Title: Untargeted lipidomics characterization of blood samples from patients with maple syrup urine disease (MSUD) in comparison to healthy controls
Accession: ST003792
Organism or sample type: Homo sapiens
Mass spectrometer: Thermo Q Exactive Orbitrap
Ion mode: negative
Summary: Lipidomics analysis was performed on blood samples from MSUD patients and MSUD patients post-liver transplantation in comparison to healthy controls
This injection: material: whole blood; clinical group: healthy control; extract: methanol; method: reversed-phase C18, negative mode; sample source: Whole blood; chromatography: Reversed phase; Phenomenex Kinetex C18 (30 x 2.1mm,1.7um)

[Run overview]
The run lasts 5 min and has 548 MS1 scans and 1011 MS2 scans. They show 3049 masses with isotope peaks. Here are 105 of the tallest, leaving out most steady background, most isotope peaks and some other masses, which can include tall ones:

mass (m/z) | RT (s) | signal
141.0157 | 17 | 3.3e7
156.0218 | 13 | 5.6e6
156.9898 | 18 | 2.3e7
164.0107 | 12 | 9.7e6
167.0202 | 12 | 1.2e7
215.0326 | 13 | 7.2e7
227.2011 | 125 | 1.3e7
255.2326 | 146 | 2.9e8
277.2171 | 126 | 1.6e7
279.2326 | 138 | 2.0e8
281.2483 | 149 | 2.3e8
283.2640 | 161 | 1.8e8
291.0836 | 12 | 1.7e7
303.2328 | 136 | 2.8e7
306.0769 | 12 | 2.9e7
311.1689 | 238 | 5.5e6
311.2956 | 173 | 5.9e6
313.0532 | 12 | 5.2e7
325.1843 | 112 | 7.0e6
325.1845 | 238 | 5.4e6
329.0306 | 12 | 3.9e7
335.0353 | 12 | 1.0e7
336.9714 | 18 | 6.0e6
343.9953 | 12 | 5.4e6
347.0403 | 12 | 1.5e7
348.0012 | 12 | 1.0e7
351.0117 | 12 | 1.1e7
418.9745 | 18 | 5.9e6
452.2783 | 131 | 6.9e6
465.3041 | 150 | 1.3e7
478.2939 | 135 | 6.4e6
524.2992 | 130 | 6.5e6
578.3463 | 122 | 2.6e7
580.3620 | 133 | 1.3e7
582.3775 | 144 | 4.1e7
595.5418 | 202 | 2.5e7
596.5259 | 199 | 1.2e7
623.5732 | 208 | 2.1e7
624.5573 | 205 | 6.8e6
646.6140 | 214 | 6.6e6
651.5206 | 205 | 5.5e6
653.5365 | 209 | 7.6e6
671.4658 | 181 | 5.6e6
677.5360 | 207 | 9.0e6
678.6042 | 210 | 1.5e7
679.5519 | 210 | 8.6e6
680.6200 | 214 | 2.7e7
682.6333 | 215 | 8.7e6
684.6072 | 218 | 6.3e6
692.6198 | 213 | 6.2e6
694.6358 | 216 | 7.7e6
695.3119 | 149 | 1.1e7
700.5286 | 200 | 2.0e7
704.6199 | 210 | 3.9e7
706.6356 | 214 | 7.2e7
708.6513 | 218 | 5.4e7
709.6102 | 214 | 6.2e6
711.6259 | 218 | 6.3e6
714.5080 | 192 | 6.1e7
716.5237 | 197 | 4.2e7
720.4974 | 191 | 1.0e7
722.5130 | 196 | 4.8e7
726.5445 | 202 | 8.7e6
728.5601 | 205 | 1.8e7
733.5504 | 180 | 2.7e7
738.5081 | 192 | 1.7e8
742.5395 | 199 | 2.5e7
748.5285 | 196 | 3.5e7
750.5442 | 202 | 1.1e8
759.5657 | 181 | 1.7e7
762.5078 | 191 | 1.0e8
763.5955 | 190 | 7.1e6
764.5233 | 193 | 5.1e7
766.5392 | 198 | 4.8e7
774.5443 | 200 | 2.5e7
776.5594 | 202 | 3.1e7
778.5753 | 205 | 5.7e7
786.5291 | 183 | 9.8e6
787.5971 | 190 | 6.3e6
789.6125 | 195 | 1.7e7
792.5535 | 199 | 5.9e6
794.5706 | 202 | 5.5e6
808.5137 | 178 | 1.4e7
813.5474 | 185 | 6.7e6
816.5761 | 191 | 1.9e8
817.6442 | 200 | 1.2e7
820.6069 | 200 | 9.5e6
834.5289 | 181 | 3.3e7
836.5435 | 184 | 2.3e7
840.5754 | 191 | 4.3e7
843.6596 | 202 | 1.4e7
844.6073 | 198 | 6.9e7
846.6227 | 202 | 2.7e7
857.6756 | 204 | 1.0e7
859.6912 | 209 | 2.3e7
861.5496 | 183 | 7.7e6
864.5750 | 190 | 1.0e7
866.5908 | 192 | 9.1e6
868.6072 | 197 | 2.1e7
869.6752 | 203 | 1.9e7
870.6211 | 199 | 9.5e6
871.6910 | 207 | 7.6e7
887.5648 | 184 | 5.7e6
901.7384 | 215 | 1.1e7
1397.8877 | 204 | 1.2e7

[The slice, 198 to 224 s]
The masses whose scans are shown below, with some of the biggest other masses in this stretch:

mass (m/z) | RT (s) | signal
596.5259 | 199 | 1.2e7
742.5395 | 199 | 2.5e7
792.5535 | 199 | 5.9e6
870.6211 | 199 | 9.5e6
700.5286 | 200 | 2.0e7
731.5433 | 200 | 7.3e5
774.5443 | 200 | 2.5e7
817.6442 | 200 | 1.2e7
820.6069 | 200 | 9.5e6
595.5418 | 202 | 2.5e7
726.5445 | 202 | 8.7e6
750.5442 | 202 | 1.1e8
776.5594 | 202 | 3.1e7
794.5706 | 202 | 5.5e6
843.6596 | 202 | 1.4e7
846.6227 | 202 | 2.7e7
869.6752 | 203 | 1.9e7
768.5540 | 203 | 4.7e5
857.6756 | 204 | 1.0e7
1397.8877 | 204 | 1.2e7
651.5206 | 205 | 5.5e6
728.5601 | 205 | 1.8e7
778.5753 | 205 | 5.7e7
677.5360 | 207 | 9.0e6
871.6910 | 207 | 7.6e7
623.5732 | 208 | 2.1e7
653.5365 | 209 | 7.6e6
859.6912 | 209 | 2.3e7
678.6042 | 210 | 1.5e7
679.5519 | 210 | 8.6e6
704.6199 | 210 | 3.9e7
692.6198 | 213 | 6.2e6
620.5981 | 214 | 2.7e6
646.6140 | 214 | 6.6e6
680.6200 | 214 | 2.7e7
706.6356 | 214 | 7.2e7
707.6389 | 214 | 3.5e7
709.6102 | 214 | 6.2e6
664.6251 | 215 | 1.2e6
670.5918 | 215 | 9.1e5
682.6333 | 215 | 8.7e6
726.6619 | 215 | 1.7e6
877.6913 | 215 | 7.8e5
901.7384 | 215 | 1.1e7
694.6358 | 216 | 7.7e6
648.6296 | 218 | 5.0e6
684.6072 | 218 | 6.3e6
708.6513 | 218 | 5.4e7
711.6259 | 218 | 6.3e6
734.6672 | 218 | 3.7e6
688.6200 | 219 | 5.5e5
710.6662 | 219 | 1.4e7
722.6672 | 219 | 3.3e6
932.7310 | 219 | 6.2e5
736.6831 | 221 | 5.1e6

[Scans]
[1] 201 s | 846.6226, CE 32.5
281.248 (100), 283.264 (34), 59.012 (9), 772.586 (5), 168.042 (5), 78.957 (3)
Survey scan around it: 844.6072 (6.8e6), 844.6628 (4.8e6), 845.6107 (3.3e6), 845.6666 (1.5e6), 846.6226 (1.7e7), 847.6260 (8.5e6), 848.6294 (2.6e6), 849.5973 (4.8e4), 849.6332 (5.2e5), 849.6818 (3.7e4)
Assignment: Fragments are those of a phosphatidylcholine. Mass fits PC 18:0_18:1, C44H86NO8P, as [M+CH3COO]-.
Peak formulas, by exact mass: 772.586 C43H83NO8P- loss of C3H6O2; 283.264 C18H35O2-; 281.248 C18H33O2-; 168.042 C4H11NO4P-

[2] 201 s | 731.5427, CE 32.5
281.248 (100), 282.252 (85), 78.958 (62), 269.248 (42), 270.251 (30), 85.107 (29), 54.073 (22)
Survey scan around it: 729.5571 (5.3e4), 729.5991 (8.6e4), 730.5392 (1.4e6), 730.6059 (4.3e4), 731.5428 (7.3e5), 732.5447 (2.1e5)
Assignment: The ion is C40H77NO8P-. What was isolated is the M+1 isotope of that ion.

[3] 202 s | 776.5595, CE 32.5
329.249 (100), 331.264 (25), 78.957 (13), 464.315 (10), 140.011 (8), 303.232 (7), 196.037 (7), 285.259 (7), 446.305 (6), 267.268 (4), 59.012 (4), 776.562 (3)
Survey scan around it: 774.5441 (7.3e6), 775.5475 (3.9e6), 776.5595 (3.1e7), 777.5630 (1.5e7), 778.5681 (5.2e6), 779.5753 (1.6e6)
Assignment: C45H79NO7P-; most likely C45H80NO7P as [M-H]-. No structure assigned. Likely class: Glycerophospholipids.
Peak formulas, by exact mass: 776.562 C45H79NO7P- precursor; 464.315 C23H47NO6P-; 331.264 C22H35O2-; 329.249 C22H33O2-; 303.232 C20H31O2-; 285.259 C21H33-; 196.037 C5H11NO5P-; 140.011 C2H7NO4P-

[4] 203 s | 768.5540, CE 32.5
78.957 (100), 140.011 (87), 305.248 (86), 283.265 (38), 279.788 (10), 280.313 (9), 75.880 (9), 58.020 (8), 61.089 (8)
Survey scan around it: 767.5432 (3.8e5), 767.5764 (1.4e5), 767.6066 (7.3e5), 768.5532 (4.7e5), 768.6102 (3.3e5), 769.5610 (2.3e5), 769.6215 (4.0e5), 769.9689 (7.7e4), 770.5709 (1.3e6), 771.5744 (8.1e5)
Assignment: [M-H]- of PE 18:0_20:3, C43H80NO8P (rule-based lipid annotation).
Peak formulas, by exact mass: 305.248 C20H33O2-; 283.265 C18H35O2-; 140.011 C2H7NO4P-

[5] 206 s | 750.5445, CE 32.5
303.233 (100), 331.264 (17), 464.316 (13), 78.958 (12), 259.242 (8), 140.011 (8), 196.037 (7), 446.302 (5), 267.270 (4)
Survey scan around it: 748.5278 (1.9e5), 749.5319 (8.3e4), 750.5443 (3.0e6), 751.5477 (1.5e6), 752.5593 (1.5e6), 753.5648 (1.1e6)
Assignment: C43H77NO7P-; most likely C43H78NO7P as [M-H]-. No structure assigned. Likely class: Glycerophospholipids.
Peak formulas, by exact mass: 446.302 C23H45NO5P-; 331.264 C22H35O2-; 303.233 C20H31O2-; 259.242 C19H31-; 196.037 C5H11NO5P-; 140.011 C2H7NO4P-

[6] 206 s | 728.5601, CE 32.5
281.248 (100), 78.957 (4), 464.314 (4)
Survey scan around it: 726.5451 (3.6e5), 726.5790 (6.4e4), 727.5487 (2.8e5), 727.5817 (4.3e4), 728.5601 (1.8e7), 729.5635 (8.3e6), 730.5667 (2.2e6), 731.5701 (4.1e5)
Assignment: C41H79NO7P-; most likely C41H80NO7P as [M-H]-. No structure assigned. Likely class: Glycerophospholipids.
Peak formulas, by exact mass: 464.314 C23H47NO6P-; 281.248 C18H33O2-

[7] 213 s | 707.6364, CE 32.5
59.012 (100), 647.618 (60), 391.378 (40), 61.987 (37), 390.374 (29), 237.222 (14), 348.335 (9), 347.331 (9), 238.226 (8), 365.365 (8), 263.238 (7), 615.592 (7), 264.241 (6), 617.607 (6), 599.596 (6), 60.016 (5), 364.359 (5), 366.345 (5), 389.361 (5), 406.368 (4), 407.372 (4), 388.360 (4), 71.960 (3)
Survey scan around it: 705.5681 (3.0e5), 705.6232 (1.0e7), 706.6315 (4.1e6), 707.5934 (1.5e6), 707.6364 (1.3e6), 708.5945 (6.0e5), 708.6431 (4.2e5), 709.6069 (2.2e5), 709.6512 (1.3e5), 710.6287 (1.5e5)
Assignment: The ion is C44H84NO5-. What was isolated is the M+1 isotope of that ion. The spectrum may be mixed.

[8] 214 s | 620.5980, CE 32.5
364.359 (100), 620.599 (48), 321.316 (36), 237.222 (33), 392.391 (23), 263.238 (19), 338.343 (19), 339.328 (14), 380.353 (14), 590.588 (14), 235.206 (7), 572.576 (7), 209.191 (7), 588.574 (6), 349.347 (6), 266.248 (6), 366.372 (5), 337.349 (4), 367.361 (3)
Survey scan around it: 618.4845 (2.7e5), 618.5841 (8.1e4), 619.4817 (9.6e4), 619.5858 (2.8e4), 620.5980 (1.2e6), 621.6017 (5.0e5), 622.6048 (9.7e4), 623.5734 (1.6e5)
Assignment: Tentative: Cer 40:1;O2 (C40H79NO3, [M-H]-). Belongs to ceramide.
Peak formulas, by exact mass: 620.599 C40H78NO3- precursor; 590.588 C39H76NO2- loss of CH2O; 572.576 C39H74NO- loss of CH4O2; 380.353 C24H46NO2-; 364.359 C24H46NO-; 349.347 C24H45O-; 338.343 C22H44NO-; 321.316 C22H41O-; 266.248 C17H32NO-; 263.238 C18H31O-; 237.222 C16H29O-; 235.206 C16H27O-; 209.191 C14H25O-

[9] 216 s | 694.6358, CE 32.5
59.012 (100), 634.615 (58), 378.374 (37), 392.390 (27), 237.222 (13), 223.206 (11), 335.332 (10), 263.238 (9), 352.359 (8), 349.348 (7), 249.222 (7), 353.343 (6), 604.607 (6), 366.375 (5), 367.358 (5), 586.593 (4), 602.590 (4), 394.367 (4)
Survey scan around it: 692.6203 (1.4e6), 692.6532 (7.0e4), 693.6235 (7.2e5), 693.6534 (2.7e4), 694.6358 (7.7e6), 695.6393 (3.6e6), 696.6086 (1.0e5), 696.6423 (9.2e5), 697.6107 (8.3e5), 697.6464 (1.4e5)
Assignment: The ion is C43H84NO5-. Likely class: Sphingolipids.
Peak formulas, by exact mass: 634.615 C41H80NO3- loss of C2H4O2; 586.593 C40H76NO-; 378.374 C25H48NO-; 367.358 C24H47O2-; 352.359 C23H46NO-; 349.348 C24H45O-; 335.332 C23H43O-; 263.238 C18H31O-; 249.222 C17H29O-; 237.222 C16H29O-; 223.206 C15H27O-

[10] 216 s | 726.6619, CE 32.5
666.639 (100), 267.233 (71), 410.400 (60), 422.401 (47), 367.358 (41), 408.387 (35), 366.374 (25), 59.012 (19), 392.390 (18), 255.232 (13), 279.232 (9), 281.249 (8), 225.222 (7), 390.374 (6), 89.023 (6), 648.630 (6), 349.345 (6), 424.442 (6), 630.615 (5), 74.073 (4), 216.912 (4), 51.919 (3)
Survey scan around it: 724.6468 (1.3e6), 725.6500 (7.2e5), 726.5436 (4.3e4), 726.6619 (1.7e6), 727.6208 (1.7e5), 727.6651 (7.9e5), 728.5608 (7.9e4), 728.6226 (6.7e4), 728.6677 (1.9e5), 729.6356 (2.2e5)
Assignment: C44H88NO6-; most likely C42H85NO4 as [M+CH3COO]-. No structure assigned. Likely class: Sphingolipids.
Peak formulas, by exact mass: 666.639 C42H84NO4- loss of C2H4O2; 648.630 C42H82NO3- loss of C2H6O3; 422.401 C27H52NO2-; 410.400 C26H52NO2-; 392.390 C26H50NO-; 390.374 C26H48NO-; 367.358 C24H47O2-; 366.374 C24H48NO-; 279.232 C18H31O2-; 267.233 C17H31O2-; 255.232 C16H31O2-; 225.222 C15H29O-

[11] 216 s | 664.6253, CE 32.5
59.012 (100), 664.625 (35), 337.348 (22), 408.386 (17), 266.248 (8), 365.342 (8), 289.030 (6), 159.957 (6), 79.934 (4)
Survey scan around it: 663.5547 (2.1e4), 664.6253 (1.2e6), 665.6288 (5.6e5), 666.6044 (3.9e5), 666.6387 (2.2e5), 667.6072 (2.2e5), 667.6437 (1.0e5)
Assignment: The ion is C42H82NO4-. This scan alone may not settle the call. Some main peaks are unassigned, so the spectrum may be mixed.

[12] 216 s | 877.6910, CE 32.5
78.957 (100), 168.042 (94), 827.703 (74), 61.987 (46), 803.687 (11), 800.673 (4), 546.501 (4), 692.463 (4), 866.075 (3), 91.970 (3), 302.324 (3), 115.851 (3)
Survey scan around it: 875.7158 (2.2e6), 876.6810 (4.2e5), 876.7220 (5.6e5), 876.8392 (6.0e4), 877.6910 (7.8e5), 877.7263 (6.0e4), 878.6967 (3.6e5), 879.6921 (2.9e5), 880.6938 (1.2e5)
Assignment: Tentative composition C49H99ClN2O6P-.

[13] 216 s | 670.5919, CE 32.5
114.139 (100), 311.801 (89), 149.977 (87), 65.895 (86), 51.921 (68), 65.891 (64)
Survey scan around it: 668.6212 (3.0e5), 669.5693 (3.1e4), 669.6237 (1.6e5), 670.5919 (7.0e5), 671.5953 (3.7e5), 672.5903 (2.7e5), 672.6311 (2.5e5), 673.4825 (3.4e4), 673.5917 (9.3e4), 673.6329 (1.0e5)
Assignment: Likely inorganic or metal-containing ion.

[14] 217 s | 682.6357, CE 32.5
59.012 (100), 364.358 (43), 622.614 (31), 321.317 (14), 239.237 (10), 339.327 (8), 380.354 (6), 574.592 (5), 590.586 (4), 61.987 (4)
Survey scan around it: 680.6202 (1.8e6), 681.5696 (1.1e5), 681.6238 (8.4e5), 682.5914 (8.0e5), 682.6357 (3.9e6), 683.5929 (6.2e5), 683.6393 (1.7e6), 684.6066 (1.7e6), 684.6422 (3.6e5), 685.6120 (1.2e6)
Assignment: The ion is C42H84NO5-. Some main peaks are unassigned, so the spectrum may be mixed.

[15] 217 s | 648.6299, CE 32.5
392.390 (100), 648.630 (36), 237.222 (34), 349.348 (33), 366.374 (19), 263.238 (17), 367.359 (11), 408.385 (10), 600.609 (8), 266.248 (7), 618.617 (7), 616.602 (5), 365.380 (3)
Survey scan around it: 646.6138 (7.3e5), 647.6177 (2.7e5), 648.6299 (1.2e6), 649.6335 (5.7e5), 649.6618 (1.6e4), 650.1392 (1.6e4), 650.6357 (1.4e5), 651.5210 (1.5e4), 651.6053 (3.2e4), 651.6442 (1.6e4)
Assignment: Comes out with scan 9, and the two masses fit one molecule, C42H83NO3, as [M+HCOO]- there and [M-H]- here. [M-H]- of C42H83NO3. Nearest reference: Cer 42:1;O2; the fit is partial. Compound class: ceramide.
Peak formulas, by exact mass: 648.630 C42H82NO3- precursor; 618.617 C41H80NO2- loss of CH2O; 616.602 C41H78NO2- loss of CH4O; 408.385 C26H50NO2-; 392.390 C26H50NO-; 366.374 C24H48NO-; 349.348 C24H45O-; 266.248 C17H32NO-; 263.238 C18H31O-; 237.222 C16H29O-

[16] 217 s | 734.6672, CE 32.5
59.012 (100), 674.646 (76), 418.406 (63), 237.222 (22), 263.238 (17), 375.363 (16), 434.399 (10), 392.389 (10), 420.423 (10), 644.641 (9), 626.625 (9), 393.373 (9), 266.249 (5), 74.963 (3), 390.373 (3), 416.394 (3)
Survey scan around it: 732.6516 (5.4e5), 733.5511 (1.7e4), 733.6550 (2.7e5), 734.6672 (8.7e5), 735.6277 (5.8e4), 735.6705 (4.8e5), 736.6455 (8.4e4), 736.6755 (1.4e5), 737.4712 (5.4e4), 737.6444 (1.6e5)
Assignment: The ion is C46H88NO5-. Likely class: Sphingolipids.
Peak formulas, by exact mass: 674.646 C44H84NO3- loss of C2H4O2; 626.625 C43H80NO-; 434.399 C28H52NO2-; 418.406 C28H52NO-; 393.373 C26H49O2-; 392.389 C26H50NO-; 375.363 C26H47O-; 266.249 C17H32NO-; 263.238 C18H31O-; 237.222 C16H29O-

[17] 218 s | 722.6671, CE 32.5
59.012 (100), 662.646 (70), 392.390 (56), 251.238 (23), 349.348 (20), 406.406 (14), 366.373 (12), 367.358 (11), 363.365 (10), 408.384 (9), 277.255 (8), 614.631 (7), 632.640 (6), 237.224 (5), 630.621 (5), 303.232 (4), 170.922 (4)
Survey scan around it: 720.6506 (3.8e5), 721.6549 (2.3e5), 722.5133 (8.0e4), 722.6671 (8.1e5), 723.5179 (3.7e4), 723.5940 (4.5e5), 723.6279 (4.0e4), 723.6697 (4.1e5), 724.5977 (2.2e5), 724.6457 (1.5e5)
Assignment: The ion is C45H88NO5-.

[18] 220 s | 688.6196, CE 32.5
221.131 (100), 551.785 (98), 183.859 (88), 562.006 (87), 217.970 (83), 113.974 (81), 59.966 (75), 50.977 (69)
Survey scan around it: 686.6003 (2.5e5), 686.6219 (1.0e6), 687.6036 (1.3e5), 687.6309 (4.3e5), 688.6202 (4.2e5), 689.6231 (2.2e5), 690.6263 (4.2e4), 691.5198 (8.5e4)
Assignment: Likely inorganic or metal-containing ion.

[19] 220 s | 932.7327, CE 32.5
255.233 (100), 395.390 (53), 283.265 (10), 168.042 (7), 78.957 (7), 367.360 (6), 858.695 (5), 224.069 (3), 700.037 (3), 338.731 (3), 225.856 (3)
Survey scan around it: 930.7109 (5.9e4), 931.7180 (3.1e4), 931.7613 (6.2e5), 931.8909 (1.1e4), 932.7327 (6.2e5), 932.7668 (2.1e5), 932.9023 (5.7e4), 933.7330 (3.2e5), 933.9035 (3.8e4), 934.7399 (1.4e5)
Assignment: Fragments are those of a phosphatidylcholine. Mass fits PC 16:0_26:0, C50H100NO8P, as [M+CH3COO]-.
Peak formulas, by exact mass: 858.695 C49H97NO8P- loss of C3H6O2; 395.390 C26H51O2-; 255.233 C16H31O2-; 168.042 C4H11NO4P-

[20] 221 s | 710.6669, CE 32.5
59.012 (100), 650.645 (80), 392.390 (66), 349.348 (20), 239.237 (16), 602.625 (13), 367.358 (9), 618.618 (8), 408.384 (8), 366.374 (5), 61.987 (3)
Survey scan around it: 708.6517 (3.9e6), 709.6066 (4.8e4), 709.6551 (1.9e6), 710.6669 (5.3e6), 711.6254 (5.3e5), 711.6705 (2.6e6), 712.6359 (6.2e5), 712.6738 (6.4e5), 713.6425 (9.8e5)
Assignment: The ion is C44H88NO5-. Likely class: Sphingolipids.
Peak formulas, by exact mass: 650.645 C42H84NO3- loss of C2H4O2; 618.618 C41H80NO2- loss of C3H8O3; 408.384 C26H50NO2-; 392.390 C26H50NO-; 367.358 C24H47O2-; 366.374 C24H48NO-; 349.348 C24H45O-; 239.237 C16H31O-

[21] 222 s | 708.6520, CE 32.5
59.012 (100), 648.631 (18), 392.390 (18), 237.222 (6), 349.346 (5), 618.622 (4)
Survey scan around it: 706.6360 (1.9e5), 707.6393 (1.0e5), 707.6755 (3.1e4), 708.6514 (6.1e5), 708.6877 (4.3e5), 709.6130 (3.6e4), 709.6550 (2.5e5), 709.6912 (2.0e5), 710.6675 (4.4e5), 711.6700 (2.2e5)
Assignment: Comes out with scan 15, and together they fit one molecule, C42H83NO3, as [M-H]- there and [M+CH3COO]- here. The ion is then C44H86NO5-.

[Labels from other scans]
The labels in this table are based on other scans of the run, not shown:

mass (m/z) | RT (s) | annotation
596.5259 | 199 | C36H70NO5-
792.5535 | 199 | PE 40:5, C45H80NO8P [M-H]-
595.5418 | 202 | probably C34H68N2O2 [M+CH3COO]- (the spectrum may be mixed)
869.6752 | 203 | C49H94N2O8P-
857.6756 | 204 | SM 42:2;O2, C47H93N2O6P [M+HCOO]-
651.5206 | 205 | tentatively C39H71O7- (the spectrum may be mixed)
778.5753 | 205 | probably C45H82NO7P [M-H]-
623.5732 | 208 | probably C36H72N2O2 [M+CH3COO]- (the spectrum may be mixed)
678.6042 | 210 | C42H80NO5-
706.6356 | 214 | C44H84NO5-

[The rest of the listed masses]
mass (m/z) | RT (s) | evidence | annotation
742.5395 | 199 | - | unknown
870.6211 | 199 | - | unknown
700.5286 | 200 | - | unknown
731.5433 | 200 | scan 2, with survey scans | probably an isotope peak of 730.5395
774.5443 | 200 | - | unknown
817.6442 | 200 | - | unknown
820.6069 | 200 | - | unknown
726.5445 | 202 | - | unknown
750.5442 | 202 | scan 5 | probably C43H78NO7P [M-H]-
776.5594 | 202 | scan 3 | probably C45H80NO7P [M-H]-
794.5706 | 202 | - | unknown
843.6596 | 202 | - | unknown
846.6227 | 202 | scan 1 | PC 18:0_18:1, C44H86NO8P [M+CH3COO]-
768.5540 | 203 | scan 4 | PE 18:0_20:3, C43H80NO8P [M-H]-
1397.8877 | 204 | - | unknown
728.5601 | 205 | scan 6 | probably C41H80NO7P [M-H]-
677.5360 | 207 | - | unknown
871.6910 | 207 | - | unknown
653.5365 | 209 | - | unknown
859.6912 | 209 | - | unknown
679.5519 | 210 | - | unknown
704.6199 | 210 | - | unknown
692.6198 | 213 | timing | probably [M+HCOO]- of the molecule that gives 706.6356 (C42H81NO3)
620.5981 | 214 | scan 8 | tentatively Cer 40:1;O2 or an isomer, C40H79NO3 [M-H]-
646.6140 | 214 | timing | probably [M-H]- of the molecule that gives 706.6356 (C42H81NO3)
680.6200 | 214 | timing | probably [M+CH3COO]- of the molecule that gives 620.5981 (tentatively Cer 40:1;O2 or an isomer)
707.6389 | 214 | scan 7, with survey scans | probably an isotope peak of 706.6356
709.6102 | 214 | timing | probably [M+NO3]- of the molecule that gives 706.6356 (C42H81NO3)
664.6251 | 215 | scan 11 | probably C42H82NO4- (the spectrum may be mixed)
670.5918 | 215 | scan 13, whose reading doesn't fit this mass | unknown
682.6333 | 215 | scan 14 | probably C42H84NO5- (the spectrum may be mixed)
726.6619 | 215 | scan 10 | probably C42H85NO4 [M+CH3COO]-
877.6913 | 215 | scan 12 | tentatively C49H99ClN2O6P-
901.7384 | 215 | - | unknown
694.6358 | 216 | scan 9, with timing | probably [M+HCOO]- of the molecule that gives 648.6296 (tentatively Cer 42:1;O2 or an isomer)
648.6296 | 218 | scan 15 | tentatively Cer 42:1;O2 or an isomer, C42H83NO3 [M-H]-
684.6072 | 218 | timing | probably [M+Cl]- of the molecule that gives 648.6296 (tentatively Cer 42:1;O2 or an isomer)
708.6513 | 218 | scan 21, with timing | probably [M+CH3COO]- of the molecule that gives 648.6296 (tentatively Cer 42:1;O2 or an isomer)
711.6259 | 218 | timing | probably [M+NO3]- of the molecule that gives 648.6296 (tentatively Cer 42:1;O2 or an isomer)
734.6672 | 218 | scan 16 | C46H88NO5-
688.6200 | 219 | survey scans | probably an isotope peak of 686.6234
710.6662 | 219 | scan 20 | C44H88NO5-
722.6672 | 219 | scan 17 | probably C45H88NO5-
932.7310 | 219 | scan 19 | PC 16:0_26:0, C50H100NO8P [M+CH3COO]-
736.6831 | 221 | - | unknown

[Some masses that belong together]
- At 214 s, 2 masses probably come from one molecule, tentatively Cer 40:1;O2 or an isomer (C40H79NO3): 620.5981 [M-H]- and 680.6200 [M+CH3COO]-.
- At 214 s, 4 masses probably come from one molecule, C42H81NO3: 706.6356 [M+CH3COO]-, 646.6140 [M-H]-, 692.6198 [M+HCOO]- and 709.6102 [M+NO3]-.
- At 218 s, 5 masses probably come from one molecule, tentatively Cer 42:1;O2 or an isomer (C42H83NO3): 648.6296 [M-H]-, 694.6358 [M+HCOO]-, 708.6513 [M+CH3COO]-, 684.6072 [M+Cl]- and 711.6259 [M+NO3]-.